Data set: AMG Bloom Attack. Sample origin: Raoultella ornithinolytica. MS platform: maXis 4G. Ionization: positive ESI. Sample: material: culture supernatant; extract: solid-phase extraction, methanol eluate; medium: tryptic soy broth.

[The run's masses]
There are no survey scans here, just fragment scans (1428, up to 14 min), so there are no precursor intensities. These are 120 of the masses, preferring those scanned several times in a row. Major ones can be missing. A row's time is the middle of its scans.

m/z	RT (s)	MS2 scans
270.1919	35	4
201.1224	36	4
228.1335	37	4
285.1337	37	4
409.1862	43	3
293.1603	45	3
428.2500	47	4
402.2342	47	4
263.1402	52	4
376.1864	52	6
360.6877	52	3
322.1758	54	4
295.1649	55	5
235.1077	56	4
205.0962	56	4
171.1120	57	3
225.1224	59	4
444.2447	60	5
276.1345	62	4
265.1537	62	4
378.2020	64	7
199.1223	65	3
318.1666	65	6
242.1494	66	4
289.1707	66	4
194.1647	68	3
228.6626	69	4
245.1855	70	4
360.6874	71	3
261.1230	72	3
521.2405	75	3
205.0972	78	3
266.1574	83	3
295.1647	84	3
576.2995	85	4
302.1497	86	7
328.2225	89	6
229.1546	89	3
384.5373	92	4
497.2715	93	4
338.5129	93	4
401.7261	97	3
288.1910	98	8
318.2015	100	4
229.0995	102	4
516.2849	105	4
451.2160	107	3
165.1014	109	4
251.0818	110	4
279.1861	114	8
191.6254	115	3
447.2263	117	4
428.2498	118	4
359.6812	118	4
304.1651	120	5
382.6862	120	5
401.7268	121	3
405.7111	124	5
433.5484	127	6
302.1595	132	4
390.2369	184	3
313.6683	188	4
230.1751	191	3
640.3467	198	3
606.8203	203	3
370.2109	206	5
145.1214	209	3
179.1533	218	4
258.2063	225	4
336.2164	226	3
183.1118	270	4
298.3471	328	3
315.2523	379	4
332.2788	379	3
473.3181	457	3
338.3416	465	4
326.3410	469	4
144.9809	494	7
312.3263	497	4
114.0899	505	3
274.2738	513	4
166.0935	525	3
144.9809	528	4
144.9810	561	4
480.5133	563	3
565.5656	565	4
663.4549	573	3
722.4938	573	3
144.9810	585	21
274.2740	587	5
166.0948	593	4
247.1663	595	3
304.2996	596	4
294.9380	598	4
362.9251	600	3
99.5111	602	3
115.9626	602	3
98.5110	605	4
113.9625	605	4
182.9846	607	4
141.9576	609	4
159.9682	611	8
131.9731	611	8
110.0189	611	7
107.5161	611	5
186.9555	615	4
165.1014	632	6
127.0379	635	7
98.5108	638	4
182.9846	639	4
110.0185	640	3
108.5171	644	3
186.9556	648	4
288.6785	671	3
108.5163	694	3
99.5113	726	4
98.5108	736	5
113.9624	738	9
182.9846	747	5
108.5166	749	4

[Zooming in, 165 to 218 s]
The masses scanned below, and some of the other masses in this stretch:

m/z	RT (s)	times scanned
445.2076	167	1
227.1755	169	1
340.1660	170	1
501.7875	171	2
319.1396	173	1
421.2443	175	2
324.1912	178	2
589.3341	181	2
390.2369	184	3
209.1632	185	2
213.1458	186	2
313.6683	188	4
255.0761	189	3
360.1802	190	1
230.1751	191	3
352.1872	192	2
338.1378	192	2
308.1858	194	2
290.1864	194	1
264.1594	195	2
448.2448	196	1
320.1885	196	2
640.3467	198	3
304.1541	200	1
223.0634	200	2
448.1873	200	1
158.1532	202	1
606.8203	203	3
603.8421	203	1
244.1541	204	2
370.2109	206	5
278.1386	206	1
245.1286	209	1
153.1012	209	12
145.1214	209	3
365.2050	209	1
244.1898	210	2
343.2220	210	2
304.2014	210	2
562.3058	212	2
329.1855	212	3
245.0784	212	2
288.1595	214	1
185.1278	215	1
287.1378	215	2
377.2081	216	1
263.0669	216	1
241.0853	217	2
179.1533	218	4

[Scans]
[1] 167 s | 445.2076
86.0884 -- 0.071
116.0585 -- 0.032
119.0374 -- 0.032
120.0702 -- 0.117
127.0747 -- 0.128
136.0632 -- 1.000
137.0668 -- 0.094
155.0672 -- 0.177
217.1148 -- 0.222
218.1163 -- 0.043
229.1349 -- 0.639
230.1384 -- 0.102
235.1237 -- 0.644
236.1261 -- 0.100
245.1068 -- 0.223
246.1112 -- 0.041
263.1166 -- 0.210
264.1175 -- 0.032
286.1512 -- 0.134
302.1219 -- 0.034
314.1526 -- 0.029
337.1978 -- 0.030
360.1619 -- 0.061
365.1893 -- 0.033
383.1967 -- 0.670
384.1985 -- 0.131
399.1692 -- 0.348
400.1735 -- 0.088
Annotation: No confident formula. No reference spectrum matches.

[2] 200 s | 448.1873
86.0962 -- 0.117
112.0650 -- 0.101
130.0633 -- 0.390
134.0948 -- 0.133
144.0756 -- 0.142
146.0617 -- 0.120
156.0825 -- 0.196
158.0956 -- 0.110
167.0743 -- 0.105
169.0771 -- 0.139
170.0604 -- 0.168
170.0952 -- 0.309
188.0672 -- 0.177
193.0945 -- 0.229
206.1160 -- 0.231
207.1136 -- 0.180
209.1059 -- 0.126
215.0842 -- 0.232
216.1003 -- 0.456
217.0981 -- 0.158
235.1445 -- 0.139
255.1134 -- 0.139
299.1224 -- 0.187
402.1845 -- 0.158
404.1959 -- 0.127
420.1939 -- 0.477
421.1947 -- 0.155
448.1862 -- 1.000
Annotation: Ion formula probably C25H26N3O5+.
Assigned peaks: m/z 86.0962 C5H12N+; m/z 130.0633 C9H8N+; m/z 134.0948 C9H12N+; m/z 144.0756 C5H10N3O2+; m/z 158.0956 C11H12N+; m/z 170.0604 C11H8NO+; m/z 170.0952 C12H12N+; m/z 193.0945 C10H13N2O2+; m/z 206.1160 C12H16NO2+; m/z 207.1136 C16H15+; m/z 209.1059 C14H13N2+; m/z 215.0842 C17H11+; m/z 216.1003 C13H14NO2+; m/z 217.0981 C17H13+; m/z 404.1959 C24H26N3O3+ (loss of CO2); m/z 448.1862 C25H26N3O5+ precursor

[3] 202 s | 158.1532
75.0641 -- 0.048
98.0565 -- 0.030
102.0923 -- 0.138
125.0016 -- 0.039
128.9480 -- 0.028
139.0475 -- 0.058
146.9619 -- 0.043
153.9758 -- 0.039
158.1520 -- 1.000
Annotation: Ion formula probably C9H20NO+.

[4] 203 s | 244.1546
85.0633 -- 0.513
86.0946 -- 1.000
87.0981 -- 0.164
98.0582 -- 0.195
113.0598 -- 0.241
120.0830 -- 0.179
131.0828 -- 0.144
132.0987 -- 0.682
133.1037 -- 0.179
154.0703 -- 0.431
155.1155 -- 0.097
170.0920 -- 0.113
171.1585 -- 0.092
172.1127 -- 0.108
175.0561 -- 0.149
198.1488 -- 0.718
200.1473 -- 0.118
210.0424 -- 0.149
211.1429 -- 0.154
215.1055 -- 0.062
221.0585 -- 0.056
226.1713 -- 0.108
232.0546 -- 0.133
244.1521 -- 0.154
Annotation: Composition C12H22NO4+; not identified further. This scan alone may not settle the call.
Assigned peaks: m/z 85.0633 C5H9O+; m/z 86.0946 C5H12N+; m/z 98.0582 C5H8NO+; m/z 113.0598 C6H9O2+; m/z 198.1488 C11H20NO2+ (loss of CH2O2); m/z 244.1521 C12H22NO4+ precursor

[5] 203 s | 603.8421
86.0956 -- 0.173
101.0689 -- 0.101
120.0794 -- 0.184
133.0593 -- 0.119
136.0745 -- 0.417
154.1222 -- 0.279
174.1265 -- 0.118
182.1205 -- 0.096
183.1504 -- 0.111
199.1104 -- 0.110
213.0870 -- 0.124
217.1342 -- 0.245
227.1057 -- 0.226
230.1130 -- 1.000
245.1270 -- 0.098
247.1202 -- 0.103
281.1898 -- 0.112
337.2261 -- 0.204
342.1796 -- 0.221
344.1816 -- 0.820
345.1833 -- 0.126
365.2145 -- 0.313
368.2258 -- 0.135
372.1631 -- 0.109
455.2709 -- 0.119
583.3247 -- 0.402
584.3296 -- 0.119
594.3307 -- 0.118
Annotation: Low-mass fragments fit 101.0689 C4H9N2O+, 86.0956 C5H12N+. No confident formula. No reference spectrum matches.

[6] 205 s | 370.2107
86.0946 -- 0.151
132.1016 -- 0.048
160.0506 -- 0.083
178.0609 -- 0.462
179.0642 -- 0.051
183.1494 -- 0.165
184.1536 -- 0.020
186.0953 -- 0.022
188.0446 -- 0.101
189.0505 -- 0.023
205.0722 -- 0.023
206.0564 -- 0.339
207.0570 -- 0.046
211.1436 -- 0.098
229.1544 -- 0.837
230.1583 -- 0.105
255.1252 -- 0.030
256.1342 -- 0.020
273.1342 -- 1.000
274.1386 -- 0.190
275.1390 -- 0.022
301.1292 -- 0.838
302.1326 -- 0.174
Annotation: Low-mass fragments fit 86.0946 C5H12N+. Ranked ion formulas (unconfirmed): C21H28N3O3+ 0.29. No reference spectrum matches.

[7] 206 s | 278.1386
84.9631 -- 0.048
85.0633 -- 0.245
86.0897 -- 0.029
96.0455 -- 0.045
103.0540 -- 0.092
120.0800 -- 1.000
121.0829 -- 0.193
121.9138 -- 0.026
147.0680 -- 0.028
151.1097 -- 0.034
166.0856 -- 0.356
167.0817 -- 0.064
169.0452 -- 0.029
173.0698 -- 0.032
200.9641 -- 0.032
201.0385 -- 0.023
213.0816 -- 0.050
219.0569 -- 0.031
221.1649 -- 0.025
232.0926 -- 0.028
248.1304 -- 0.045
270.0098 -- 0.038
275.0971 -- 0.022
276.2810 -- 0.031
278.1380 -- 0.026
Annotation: C15H20NO4+; most likely C15H19NO4 as [M+H]+. No structure assigned. This scan alone may not settle the call.
Assigned peaks: m/z 85.0633 C5H9O+; m/z 103.0540 C8H7+; m/z 120.0800 C8H10N+; m/z 166.0856 C9H12NO2+; m/z 278.1380 C15H20NO4+ precursor

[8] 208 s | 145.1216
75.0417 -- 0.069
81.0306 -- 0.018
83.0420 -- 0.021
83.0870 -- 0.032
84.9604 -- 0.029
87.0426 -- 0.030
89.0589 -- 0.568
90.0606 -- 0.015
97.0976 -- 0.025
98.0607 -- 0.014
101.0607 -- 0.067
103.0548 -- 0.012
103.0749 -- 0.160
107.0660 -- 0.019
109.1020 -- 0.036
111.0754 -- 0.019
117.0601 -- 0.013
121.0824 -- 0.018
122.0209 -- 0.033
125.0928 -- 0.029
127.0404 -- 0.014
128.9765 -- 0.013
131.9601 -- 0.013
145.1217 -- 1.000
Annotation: C8H17O2+; most likely C8H16O2 as [M+H]+. No structure assigned. Class: Fatty Acyls. This scan alone may not settle the call.
Assigned peaks: m/z 87.0426 C4H7O2+ (loss of C4H10); m/z 103.0749 C5H11O2+ (loss of C3H6); m/z 109.1020 C8H13+ (loss of 2 H2O); m/z 145.1217 C8H17O2+ precursor
Structure candidates for C8H16O2 [M+H]+, most likely first: 0.41 octanoate, CCCCCCCC(=O)O; 0.08 6-Methylheptanoic acid, CC(C)CCCCC(=O)O; 0.05 Methyl heptanoate, CCCCCCC(=O)OC; 0.04 2-Methylheptanoic acid, CCCCCC(C)C(=O)O; 0.04 5-Methylheptanoic acid, CCC(C)CCCC(=O)O; 0.38 something else

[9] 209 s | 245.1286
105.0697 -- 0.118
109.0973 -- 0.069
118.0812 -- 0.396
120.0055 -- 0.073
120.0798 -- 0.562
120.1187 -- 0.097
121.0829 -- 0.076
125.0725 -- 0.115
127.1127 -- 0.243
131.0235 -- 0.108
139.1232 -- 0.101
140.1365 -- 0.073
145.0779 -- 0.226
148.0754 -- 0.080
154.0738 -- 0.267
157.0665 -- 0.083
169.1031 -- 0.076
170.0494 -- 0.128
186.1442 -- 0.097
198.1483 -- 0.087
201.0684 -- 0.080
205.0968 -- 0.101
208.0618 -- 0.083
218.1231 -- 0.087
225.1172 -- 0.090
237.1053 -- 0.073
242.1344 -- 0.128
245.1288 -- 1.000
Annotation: [M+H]+ of C14H16N2O2; a weak lead is cyclo(L-Phe-D-Pro), O=C1NC(Cc2ccccc2)C(=O)N2CCCC12 or something close to it.

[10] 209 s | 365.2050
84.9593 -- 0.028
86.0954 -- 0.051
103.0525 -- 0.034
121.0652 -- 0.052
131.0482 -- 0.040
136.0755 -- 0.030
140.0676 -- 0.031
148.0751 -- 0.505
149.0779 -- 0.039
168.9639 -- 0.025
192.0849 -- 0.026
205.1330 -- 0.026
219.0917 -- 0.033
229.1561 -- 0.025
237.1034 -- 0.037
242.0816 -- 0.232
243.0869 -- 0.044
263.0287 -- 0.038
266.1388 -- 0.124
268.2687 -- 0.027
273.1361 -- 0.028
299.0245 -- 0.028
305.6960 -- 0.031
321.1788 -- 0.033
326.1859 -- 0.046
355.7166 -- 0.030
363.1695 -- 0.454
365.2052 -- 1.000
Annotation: C17H30N2NaO5+; most likely C17H30N2O5 as [M+Na]+. No structure assigned. This ion alone may not settle the call.
Assigned peaks: m/z 86.0954 C5H12N+; m/z 121.0652 C8H9O+; m/z 131.0482 C9H7O+; m/z 136.0755 C8H10NO+; m/z 140.0676 C5H11NNaO2+; m/z 148.0751 C9H10NO+; m/z 192.0849 C7H14NO5+; m/z 205.1330 C12H17N2O+; m/z 219.0917 C6H16N2NaO5+; m/z 266.1388 C14H20NO4+; m/z 365.2052 C17H30N2NaO5+ precursor

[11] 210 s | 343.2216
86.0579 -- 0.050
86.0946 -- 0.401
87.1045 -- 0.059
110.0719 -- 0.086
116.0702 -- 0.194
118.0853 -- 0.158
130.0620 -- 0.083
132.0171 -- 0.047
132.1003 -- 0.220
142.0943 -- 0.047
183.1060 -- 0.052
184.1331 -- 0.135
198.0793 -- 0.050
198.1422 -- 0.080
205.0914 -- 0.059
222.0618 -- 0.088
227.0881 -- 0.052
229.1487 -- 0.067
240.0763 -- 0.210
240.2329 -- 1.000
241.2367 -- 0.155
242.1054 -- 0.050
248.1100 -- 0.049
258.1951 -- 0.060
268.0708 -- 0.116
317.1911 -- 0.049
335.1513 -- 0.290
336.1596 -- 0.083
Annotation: Comes out with scan 10, and the two masses fit one molecule, C17H30N2O5, as [M+Na]+ there and [M+H]+ here. The ion is then C17H31N2O5+.
Assigned peaks: m/z 86.0579 C4H8NO+; m/z 86.0946 C5H12N+; m/z 116.0702 C5H10NO2+; m/z 118.0853 C5H12NO2+; m/z 132.1003 C6H14NO2+; m/z 184.1331 C10H18NO2+; m/z 227.0881 C11H15O5+; m/z 240.2329 C15H30NO+

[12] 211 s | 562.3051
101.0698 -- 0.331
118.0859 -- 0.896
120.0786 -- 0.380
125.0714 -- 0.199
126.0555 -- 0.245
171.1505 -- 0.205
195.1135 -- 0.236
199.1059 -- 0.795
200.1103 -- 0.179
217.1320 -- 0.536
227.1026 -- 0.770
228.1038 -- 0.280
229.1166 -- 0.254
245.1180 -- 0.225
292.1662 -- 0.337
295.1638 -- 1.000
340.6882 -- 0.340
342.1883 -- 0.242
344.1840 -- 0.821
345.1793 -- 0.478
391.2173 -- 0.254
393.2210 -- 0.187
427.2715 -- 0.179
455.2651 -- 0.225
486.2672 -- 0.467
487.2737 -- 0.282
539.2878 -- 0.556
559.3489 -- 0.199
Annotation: Precursor loses C2H5NO2 to 487.2737. Low-mass fragments fit 126.0555 C6H8NO2+, 125.0714 C6H9N2O+, 118.0859 C5H12NO2+, 101.0698 C4H9N2O+. No confident formula. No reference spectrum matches.

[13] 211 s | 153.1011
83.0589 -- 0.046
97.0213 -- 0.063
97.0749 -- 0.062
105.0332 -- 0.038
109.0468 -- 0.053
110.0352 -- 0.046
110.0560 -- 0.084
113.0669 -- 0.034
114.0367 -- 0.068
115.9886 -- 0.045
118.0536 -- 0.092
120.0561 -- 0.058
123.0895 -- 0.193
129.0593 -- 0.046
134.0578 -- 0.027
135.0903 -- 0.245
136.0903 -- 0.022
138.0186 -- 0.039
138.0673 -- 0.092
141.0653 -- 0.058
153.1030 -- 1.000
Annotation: Precursor loses H2O to 135.0903, CH2O to 123.0895. No confident formula. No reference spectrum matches.

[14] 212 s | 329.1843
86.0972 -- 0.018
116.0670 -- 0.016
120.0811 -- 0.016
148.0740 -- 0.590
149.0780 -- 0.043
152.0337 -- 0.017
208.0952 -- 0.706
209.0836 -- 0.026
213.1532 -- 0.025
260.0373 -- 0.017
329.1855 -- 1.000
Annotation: Ion formula probably C19H25N2O3+.
Assigned peaks: m/z 148.0740 C9H10NO+; m/z 208.0952 C11H14NO3+

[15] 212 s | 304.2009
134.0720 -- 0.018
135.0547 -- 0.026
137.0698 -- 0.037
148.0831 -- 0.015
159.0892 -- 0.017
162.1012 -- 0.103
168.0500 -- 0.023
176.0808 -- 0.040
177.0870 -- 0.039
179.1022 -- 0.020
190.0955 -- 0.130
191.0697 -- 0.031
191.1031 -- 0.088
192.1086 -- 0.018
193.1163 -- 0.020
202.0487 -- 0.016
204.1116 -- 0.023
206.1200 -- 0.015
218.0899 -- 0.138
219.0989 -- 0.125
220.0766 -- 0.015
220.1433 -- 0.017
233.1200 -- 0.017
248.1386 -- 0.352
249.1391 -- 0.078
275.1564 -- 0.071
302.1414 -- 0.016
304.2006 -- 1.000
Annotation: Ion formula probably C17H26N3O2+. This scan alone may not settle the call.
Assigned peaks: m/z 135.0547 C7H7N2O+; m/z 137.0698 C7H9N2O+; m/z 159.0892 C10H11N2+; m/z 162.1012 C9H12N3+; m/z 176.0808 C9H10N3O+; m/z 190.0955 C10H12N3O+; m/z 204.1116 C11H14N3O+; m/z 218.0899 C11H12N3O2+ (loss of C6H14); m/z 220.1433 C12H18N3O+ (loss of C5H8O); m/z 248.1386 C13H18N3O2+ (loss of C4H8); m/z 304.2006 C17H26N3O2+ precursor

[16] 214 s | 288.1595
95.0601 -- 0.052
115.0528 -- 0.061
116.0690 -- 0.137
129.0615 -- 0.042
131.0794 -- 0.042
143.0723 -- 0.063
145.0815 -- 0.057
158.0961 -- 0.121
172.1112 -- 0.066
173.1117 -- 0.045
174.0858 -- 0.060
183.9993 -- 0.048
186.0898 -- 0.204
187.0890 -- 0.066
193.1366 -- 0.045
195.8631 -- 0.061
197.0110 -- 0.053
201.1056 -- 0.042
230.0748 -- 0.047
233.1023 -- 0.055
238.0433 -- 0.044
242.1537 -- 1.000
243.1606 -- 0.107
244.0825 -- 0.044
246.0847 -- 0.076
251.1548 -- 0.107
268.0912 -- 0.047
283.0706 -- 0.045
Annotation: C17H22NO3+; most likely C17H21NO3 as [M+H]+. No structure assigned.
Assigned peaks: m/z 115.0528 C9H7+; m/z 116.0690 C5H10NO2+; m/z 158.0961 C11H12N+; m/z 172.1112 C12H14N+; m/z 186.0898 C12H12NO+; m/z 242.1537 C16H20NO+ (loss of CH2O2)

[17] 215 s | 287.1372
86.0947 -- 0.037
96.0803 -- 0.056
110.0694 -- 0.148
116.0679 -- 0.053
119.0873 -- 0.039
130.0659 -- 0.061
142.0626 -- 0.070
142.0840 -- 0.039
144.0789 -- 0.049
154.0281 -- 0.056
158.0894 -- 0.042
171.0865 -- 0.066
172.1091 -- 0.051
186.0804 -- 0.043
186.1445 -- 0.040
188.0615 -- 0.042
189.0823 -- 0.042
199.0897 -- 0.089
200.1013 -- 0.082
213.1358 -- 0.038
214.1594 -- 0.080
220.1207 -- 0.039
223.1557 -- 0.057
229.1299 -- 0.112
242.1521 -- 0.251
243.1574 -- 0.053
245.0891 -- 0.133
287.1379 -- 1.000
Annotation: Ion formula probably C16H19N2O3+. This scan alone may not settle the call.

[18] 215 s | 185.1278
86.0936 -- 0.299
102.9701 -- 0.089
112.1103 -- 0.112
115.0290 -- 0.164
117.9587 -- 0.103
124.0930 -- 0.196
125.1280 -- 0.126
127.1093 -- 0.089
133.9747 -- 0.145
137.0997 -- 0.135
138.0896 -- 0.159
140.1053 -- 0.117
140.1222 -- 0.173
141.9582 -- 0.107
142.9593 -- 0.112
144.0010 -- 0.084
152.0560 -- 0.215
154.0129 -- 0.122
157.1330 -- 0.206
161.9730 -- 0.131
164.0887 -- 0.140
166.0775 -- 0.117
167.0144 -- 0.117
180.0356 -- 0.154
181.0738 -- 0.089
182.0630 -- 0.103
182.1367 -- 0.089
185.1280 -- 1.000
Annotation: Ion formula probably C9H17N2O2+. This ion alone may not settle the call. Much of the strong signal is not assigned to this ion.

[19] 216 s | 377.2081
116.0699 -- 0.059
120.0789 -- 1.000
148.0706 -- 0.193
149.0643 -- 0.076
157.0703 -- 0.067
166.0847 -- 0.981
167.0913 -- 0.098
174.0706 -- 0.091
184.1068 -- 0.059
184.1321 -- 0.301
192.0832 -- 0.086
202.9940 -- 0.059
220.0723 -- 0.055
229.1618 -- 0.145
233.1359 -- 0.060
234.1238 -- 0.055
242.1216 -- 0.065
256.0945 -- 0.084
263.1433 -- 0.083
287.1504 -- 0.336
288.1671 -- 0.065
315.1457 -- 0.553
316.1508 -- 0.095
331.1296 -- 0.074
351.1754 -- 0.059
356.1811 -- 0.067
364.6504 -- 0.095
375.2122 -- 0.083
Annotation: Ion formula probably C20H29N2O5+. This scan alone may not settle the call.
Assigned peaks: m/z 116.0699 C5H10NO2+; m/z 120.0789 C8H10N+; m/z 166.0847 C9H12NO2+; m/z 167.0913 C6H15O5+; m/z 184.1321 C10H18NO2+; m/z 233.1359 C11H21O5+; m/z 263.1433 C19H19O+; m/z 287.1504 C20H19N2+

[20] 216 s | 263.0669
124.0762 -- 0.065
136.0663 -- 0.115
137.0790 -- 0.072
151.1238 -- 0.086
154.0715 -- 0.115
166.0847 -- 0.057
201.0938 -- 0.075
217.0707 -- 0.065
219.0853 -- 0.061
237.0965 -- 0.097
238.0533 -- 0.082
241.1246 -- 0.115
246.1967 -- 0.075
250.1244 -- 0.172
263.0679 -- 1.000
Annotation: Composition C15H12NaO3+; not identified further. This ion alone may not settle the call.

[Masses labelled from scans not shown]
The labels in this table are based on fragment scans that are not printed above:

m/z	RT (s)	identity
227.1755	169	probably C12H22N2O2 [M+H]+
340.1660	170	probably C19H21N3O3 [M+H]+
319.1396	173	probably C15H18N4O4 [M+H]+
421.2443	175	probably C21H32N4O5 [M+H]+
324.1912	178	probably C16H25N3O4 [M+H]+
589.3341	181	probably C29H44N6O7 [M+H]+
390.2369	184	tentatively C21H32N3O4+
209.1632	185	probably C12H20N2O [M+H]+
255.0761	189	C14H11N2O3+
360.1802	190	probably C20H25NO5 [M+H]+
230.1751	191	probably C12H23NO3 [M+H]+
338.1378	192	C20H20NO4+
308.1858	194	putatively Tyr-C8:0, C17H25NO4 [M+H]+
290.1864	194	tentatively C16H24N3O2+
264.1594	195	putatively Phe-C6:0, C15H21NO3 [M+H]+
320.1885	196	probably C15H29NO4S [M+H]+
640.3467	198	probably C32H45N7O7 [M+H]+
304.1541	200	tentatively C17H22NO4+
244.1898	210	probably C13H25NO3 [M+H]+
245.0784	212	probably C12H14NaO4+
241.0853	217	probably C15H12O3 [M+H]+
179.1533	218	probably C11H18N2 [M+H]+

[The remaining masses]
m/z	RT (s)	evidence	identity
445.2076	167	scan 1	unknown
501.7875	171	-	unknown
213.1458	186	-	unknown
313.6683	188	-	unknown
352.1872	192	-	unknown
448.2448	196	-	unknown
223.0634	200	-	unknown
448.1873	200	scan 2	tentatively C25H26N3O5+
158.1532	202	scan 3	tentatively C9H20NO+
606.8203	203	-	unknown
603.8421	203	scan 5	unknown
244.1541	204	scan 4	probably C12H22NO4+
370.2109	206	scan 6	unknown
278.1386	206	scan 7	probably C15H19NO4 [M+H]+
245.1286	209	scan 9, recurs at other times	tentatively cyclo(L-Phe-D-Pro) or an isomer, C14H16N2O2 [M+H]+ (perhaps background, or a peak's tail)
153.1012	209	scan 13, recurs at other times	unknown (perhaps background, or a peak's tail)
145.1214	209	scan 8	probably C8H16O2 [M+H]+
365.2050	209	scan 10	probably C17H30N2O5 [M+Na]+
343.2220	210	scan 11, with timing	probably [M+H]+ of the molecule that gives 365.2050 (C17H30N2O5)
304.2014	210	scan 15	tentatively C17H26N3O2+
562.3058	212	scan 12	unknown
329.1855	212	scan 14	tentatively C19H25N2O3+
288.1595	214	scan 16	probably C17H21NO3 [M+H]+
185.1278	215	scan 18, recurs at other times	tentatively C9H17N2O2+ (the spectrum may be mixed) (perhaps background, or a peak's tail)
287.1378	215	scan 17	tentatively C16H19N2O3+
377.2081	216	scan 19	tentatively C20H29N2O5+
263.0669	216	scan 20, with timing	probably [M+Na]+ of the molecule that gives 241.0853 (C15H12O3)

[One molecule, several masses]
- At 209 s, 2 masses probably come from one molecule, C17H30N2O5: 365.2050 [M+Na]+ and 343.2220 [M+H]+.
- At 217 s, 2 masses probably come from one molecule, C15H12O3: 241.0853 [M+H]+ and 263.0669 [M+Na]+.